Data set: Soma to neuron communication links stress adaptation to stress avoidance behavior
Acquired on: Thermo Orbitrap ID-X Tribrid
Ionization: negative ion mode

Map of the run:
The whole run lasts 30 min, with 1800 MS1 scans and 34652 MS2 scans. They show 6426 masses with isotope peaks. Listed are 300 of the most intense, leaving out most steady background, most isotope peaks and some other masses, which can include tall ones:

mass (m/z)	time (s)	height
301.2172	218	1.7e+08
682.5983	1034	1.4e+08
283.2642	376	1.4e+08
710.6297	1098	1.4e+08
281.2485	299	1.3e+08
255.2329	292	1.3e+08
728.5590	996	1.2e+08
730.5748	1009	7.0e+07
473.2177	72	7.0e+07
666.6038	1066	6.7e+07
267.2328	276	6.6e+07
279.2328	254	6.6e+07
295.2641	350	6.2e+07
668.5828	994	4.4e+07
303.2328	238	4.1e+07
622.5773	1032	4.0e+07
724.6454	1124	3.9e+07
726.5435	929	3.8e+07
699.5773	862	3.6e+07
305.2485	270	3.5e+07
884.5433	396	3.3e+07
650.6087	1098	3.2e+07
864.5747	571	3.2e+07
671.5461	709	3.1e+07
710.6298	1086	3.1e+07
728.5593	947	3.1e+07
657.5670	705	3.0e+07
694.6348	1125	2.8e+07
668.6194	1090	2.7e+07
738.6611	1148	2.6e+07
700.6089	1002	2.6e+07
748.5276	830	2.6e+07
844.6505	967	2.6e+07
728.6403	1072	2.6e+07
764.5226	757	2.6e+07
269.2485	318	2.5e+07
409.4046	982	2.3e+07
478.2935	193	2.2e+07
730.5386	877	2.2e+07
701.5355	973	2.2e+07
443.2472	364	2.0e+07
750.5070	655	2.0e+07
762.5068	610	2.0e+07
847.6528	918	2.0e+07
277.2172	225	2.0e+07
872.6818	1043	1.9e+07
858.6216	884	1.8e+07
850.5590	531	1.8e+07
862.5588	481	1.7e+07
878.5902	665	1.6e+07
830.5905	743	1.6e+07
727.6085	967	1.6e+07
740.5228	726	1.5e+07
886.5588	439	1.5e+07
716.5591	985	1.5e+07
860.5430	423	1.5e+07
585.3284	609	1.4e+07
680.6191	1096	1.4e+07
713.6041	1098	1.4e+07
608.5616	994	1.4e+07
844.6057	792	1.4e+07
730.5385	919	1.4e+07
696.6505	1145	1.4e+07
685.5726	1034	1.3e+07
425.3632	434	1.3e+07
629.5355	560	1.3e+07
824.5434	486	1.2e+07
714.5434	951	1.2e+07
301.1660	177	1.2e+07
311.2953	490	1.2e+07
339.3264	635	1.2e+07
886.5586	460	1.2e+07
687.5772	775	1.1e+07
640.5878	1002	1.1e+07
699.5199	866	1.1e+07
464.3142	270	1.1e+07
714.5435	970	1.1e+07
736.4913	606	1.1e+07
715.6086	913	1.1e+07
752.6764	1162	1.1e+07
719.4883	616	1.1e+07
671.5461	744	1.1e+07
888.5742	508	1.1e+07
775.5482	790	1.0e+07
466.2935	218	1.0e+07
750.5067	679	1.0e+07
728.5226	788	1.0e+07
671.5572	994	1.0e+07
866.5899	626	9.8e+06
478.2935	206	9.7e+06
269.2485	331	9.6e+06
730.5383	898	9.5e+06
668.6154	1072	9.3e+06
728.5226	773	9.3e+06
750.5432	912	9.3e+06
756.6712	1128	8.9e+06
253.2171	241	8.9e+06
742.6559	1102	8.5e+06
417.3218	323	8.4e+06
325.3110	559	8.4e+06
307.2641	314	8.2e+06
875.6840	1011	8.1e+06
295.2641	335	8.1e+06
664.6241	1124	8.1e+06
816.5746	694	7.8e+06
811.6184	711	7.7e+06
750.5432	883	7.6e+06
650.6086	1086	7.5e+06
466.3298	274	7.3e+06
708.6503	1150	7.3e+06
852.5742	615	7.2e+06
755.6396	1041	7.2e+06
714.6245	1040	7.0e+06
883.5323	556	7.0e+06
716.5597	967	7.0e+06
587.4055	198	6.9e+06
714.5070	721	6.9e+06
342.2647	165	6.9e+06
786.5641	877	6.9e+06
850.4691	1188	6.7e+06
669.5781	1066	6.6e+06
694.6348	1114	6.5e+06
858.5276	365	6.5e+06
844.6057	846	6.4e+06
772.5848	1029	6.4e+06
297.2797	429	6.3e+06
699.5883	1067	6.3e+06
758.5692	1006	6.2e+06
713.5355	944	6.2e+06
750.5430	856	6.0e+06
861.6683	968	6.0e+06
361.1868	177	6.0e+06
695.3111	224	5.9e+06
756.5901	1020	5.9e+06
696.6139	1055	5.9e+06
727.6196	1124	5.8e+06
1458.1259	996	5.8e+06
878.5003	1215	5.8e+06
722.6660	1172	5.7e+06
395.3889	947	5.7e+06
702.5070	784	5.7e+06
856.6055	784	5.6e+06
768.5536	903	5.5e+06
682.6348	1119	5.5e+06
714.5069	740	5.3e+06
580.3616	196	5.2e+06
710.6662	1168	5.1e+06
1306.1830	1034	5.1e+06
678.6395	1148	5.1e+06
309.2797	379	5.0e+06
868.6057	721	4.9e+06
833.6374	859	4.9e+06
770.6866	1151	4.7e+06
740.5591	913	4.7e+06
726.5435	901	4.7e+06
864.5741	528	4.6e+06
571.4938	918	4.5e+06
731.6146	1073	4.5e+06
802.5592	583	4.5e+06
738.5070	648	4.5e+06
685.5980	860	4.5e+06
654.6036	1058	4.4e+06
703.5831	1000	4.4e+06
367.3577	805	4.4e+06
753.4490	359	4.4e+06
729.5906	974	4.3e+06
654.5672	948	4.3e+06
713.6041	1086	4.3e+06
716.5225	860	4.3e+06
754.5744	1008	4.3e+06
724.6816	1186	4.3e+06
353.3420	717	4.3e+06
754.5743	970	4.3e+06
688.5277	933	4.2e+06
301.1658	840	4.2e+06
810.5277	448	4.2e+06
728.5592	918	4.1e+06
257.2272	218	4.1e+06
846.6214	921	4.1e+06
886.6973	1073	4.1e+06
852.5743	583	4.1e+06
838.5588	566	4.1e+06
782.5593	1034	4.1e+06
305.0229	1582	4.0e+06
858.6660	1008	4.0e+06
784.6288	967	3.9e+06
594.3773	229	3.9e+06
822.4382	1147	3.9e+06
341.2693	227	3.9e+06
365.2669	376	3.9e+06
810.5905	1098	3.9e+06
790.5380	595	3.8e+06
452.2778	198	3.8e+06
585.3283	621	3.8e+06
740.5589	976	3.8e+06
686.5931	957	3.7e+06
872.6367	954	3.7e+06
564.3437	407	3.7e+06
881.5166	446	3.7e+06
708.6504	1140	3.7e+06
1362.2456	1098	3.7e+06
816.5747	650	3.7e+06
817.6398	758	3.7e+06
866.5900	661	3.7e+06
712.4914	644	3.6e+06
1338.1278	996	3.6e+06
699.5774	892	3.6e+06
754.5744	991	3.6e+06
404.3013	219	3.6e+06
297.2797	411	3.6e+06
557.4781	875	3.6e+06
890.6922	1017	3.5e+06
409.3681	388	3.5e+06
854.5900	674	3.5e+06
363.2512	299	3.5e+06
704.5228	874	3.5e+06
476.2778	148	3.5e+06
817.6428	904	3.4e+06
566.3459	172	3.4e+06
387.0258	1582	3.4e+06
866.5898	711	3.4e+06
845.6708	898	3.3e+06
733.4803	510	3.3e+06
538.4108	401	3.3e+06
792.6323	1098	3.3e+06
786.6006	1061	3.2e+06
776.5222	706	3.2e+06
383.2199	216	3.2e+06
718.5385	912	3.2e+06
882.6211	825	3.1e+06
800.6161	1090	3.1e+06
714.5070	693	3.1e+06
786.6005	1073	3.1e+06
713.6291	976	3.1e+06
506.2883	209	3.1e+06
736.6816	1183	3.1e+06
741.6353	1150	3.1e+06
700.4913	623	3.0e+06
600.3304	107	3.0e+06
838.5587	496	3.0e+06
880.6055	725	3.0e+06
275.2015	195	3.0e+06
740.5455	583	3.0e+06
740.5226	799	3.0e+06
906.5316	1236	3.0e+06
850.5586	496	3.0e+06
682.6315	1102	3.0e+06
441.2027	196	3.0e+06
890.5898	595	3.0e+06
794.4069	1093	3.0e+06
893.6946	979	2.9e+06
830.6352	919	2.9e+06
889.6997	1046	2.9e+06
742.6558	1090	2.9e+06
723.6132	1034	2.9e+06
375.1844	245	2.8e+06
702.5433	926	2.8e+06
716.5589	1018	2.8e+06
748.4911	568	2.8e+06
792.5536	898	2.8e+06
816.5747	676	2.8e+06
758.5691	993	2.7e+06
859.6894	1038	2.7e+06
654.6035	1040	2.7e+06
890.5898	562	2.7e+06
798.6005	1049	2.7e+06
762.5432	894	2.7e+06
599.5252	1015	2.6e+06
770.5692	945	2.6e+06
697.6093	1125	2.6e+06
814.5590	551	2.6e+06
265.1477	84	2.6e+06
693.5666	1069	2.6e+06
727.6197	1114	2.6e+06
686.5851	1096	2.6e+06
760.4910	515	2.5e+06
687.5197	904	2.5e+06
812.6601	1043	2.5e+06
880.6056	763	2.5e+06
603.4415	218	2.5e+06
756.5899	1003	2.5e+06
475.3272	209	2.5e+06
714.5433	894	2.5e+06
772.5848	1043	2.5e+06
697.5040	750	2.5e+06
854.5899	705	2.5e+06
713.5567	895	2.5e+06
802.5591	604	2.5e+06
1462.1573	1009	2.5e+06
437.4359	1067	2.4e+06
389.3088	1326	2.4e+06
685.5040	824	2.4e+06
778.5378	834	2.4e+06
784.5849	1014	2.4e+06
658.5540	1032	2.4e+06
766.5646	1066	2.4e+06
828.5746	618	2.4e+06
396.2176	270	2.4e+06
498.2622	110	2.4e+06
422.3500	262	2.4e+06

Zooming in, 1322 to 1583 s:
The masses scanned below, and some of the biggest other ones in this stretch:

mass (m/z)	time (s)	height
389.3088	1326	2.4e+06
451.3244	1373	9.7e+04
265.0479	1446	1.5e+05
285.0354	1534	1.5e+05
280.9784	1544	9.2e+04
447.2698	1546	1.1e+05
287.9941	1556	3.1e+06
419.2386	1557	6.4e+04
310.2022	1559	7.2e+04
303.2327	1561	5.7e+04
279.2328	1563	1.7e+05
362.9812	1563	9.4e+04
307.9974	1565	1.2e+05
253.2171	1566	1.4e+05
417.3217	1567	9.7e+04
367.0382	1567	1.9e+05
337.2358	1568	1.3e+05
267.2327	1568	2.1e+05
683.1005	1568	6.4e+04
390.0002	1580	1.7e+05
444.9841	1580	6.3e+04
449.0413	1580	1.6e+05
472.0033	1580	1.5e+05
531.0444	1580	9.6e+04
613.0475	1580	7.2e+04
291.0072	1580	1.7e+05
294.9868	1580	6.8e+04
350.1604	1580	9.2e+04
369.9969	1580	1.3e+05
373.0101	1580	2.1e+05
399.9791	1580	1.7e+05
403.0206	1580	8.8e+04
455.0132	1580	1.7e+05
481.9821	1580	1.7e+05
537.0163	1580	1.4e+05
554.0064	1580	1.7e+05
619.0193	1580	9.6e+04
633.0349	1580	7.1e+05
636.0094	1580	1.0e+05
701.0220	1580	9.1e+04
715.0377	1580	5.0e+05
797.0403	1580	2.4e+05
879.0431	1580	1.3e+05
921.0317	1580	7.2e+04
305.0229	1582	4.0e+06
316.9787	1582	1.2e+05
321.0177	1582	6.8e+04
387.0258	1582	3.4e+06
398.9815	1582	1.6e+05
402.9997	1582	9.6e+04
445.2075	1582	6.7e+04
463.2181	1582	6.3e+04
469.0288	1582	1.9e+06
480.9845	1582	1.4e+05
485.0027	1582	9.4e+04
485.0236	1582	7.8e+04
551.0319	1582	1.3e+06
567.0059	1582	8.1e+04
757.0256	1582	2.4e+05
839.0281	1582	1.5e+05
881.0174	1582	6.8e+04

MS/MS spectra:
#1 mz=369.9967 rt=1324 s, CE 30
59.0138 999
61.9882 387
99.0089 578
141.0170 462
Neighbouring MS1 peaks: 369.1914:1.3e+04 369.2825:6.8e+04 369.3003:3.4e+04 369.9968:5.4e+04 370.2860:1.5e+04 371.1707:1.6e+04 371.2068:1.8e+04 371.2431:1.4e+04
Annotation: Probably not a sample metabolite as such: magnesium adduct ion, MgC16H9NO6Cl-. The spectrum may be mixed.

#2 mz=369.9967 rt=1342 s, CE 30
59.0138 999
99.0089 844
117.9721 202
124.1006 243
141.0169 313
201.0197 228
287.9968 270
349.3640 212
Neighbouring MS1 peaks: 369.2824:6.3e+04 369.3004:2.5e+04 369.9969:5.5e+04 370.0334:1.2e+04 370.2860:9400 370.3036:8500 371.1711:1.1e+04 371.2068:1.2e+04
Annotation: No confident match or formula. The spectrum may be mixed.

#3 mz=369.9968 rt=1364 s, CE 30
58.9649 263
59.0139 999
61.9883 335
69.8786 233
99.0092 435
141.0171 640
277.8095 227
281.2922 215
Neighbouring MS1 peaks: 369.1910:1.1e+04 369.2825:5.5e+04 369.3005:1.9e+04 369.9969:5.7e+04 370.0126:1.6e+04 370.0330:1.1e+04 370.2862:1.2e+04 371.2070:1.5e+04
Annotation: No annotation. The spectrum may be mixed.

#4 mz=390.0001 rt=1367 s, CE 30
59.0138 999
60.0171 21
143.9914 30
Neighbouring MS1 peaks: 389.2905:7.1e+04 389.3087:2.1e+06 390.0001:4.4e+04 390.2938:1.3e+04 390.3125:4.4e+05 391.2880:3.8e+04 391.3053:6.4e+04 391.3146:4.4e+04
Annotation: Probably not a sample metabolite as such: salt cluster ion, C8H12NO11Na4-. The spectrum may be mixed.

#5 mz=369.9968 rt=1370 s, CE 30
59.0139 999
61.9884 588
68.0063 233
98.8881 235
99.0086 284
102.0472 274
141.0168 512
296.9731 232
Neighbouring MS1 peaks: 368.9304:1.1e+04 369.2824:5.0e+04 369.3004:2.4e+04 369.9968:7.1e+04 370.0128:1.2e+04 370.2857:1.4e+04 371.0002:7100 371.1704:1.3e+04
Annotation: Not annotated. The spectrum may be mixed.

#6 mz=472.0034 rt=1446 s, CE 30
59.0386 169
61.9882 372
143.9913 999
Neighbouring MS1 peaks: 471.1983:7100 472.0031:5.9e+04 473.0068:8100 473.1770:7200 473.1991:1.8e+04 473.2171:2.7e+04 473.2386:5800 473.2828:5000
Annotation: Probably not a sample metabolite as such: salt cluster ion, C10H15NO13Na5-. This scan alone may not settle the call.

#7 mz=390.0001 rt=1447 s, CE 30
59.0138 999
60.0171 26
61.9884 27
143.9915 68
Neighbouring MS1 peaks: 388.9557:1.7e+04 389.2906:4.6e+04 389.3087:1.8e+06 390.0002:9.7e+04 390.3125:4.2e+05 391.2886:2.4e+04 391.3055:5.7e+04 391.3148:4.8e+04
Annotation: Probably not a sample metabolite as such: salt cluster ion, C8H12NO11Na4-. The spectrum may be mixed.

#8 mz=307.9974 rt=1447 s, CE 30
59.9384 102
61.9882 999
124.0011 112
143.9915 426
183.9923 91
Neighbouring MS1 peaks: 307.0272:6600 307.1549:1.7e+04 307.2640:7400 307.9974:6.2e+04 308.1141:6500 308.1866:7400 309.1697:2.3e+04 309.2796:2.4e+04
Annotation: Probably not a sample metabolite as such: salt cluster ion, C6H9NO9Na3-.

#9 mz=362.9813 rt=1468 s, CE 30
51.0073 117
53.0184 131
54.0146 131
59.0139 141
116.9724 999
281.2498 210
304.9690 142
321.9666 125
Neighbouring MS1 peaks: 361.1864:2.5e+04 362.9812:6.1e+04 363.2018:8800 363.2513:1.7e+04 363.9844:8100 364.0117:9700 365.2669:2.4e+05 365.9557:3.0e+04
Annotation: Probably not a sample metabolite as such: salt cluster ion, C8H12O8ClNa4-.

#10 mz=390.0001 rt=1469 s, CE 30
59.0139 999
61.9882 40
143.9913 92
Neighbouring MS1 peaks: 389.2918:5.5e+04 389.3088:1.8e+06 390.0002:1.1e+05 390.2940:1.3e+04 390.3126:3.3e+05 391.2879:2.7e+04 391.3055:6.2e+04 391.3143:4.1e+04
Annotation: Probably not a sample metabolite as such: salt cluster ion, C8H12NO11Na4-. The spectrum may be mixed.

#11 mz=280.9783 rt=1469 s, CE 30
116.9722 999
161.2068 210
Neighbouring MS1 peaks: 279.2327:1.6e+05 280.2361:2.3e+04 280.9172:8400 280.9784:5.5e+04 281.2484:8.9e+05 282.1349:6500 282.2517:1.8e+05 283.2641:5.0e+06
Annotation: Probably not a sample metabolite as such: salt cluster ion, C6H9O6ClNa3-. This scan alone may not settle the call. The spectrum may be mixed.

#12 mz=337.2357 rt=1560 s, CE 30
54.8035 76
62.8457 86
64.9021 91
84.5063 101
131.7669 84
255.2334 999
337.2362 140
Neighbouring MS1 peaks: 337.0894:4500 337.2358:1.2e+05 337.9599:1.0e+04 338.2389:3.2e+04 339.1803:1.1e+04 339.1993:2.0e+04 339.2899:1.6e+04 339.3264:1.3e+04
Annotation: Best ion formula, uncertain: C18H34NaO4-. Another ion of the same compound would help confirm this.
Assigned peaks:
- 337.2362 = precursor
- 255.2334 = C16H31O2-

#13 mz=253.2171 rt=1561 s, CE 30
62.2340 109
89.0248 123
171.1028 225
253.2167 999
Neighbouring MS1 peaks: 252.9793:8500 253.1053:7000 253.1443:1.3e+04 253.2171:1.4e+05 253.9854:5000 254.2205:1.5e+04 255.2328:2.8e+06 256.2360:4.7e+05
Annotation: Best ion formula, uncertain: C16H29O2-. This scan alone may not settle the call.

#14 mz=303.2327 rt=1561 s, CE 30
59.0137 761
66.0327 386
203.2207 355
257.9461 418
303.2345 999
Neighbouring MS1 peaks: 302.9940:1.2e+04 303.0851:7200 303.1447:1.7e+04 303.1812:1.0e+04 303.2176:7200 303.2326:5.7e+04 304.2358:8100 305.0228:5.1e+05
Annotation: Ion formula C20H31O2-; adduct and structure open. This scan alone may not settle the call.

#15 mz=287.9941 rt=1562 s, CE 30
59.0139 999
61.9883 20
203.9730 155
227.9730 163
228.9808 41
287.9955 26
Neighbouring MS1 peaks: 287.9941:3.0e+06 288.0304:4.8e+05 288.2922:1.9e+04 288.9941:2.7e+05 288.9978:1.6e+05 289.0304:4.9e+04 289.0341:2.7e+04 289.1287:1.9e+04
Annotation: Mass differences fit C2H4O2 to 227.9730. Tentative formulas, best first: C8H8N3O5P2- 0.72; C6H11NO8PS- 0.22. Top candidate: [M-H]- of C8H9N3O5P2. If C8H8N3O5P2-: assigned ions: 227.9730 C6H4N3O3P2-, 203.9730 C4H4N3O3P2-, 59.0139 C2H3O2-.

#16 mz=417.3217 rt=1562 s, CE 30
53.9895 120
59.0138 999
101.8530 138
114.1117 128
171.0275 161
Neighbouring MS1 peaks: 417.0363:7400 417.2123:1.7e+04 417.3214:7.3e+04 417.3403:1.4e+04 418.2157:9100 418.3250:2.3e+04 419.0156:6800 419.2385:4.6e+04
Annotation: Best ion formula, uncertain: C23H45O6-.
Assigned peaks:
- 59.0138 = C2H3O2-

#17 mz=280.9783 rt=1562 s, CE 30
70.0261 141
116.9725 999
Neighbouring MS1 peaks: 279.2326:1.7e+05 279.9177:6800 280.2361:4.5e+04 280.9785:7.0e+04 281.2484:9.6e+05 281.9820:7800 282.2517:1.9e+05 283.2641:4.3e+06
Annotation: Probably not a sample metabolite as such: salt cluster ion, C6H9O6ClNa3-. This scan alone may not settle the call. The spectrum may be mixed.

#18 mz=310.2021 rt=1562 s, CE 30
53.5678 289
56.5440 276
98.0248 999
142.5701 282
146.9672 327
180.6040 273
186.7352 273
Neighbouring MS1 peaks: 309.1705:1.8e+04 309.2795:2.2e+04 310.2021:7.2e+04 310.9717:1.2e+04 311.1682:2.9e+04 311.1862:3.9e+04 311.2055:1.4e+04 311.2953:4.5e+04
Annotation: Best ion formula, uncertain: C17H28NO4-. This scan alone may not settle the call. Much of the strong signal is not assigned to this ion.

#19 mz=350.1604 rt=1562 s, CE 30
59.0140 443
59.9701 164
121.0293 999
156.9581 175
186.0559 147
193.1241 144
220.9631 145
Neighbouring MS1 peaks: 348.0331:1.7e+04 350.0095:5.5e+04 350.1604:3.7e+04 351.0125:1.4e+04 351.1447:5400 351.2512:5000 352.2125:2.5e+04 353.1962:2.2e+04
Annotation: Best ion formula, uncertain: C18H24NO6-. The spectrum may be mixed.
Assigned peaks:
- 193.1241 = C12H17O2-
- 186.0559 = C11H8NO2-
- 121.0293 = C7H5O2-
- 59.0140 = C2H3O2-

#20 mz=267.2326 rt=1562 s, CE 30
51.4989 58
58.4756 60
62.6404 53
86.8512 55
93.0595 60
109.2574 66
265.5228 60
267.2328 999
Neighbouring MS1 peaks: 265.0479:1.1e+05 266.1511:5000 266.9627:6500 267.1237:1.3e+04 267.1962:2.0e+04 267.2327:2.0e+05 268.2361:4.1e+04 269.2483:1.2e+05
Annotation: Best ion formula, uncertain: C17H31O2-. This scan alone may not settle the call.

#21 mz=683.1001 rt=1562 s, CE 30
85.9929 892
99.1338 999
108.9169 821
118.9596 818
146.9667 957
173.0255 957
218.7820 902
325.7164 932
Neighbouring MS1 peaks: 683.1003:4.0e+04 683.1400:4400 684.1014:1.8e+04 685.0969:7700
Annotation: Reads as inorganic or metal-containing ion.

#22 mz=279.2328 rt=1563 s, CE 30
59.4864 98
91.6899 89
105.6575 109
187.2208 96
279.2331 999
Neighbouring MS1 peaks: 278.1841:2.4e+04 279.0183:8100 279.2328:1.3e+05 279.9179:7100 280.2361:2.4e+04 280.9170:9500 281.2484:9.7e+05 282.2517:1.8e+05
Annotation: Ion formula C18H31O2-; adduct and structure open. This scan alone may not settle the call.

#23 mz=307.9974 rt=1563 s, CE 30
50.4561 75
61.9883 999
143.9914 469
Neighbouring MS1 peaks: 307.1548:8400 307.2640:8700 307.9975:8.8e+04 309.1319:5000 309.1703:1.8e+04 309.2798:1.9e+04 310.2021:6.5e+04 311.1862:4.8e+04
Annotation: Probably not a sample metabolite as such: salt cluster ion, C6H9NO9Na3-.

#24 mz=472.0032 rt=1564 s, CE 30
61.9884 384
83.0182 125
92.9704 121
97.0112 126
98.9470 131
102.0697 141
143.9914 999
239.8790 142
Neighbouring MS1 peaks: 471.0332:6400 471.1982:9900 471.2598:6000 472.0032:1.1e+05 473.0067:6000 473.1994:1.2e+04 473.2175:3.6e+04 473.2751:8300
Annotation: Tentative formulas, best first: C13H14NO16S- 0.26; C13H16NO14P2- 0.14.

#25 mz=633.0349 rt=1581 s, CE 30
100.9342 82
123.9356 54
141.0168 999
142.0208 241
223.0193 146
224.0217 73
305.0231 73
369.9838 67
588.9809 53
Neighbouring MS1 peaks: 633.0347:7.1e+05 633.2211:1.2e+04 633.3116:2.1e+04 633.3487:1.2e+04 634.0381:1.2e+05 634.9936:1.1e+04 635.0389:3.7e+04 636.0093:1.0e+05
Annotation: Probably not a sample metabolite as such: salt cluster ion, C16H24O16Na7-.

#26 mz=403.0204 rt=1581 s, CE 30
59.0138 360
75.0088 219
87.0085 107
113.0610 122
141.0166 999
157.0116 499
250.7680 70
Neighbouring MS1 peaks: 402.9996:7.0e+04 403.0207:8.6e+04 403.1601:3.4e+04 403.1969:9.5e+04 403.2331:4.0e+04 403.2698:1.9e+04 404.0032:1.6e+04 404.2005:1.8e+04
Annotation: Not annotated. The spectrum may be mixed.

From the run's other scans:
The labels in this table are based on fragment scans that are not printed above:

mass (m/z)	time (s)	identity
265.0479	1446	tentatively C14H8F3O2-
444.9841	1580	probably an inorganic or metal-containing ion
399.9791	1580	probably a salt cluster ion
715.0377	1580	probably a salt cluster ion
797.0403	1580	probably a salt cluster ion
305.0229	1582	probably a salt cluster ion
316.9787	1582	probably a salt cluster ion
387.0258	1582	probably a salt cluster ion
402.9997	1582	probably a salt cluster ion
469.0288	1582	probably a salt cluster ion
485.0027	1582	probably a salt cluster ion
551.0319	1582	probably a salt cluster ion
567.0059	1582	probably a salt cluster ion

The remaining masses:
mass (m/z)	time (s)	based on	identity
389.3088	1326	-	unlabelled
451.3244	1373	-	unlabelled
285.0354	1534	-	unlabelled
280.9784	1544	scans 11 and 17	probably a salt cluster ion
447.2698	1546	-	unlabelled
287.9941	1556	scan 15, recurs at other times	unlabelled (perhaps background, or a peak's tail)
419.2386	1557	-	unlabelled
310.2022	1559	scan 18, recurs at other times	tentatively C17H28NO4- (the spectrum may be mixed) (perhaps background, or a peak's tail)
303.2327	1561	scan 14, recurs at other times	probably C20H31O2- (perhaps background, or a peak's tail)
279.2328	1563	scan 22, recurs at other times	probably C18H31O2- (perhaps background, or a peak's tail)
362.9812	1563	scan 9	probably a salt cluster ion
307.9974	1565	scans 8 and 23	probably a salt cluster ion
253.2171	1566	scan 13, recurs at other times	tentatively C16H29O2- (perhaps background, or a peak's tail)
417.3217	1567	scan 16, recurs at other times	tentatively C23H45O6- (perhaps background, or a peak's tail)
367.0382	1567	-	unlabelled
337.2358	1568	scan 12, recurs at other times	tentatively C18H34NaO4- (perhaps background, or a peak's tail)
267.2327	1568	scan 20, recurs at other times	tentatively C17H31O2- (perhaps background, or a peak's tail)
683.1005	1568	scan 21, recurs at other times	probably an inorganic or metal-containing ion (perhaps background, or a peak's tail)
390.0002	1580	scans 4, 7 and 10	probably a salt cluster ion
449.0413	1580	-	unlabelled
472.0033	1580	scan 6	probably a salt cluster ion
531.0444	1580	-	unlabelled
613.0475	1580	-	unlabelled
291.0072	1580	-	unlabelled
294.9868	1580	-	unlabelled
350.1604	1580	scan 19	tentatively C18H24NO6- (the spectrum may be mixed)
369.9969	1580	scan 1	probably a magnesium adduct ion
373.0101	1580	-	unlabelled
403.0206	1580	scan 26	unlabelled
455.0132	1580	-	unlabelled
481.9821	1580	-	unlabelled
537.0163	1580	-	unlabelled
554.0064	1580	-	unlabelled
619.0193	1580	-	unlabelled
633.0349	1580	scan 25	probably a salt cluster ion
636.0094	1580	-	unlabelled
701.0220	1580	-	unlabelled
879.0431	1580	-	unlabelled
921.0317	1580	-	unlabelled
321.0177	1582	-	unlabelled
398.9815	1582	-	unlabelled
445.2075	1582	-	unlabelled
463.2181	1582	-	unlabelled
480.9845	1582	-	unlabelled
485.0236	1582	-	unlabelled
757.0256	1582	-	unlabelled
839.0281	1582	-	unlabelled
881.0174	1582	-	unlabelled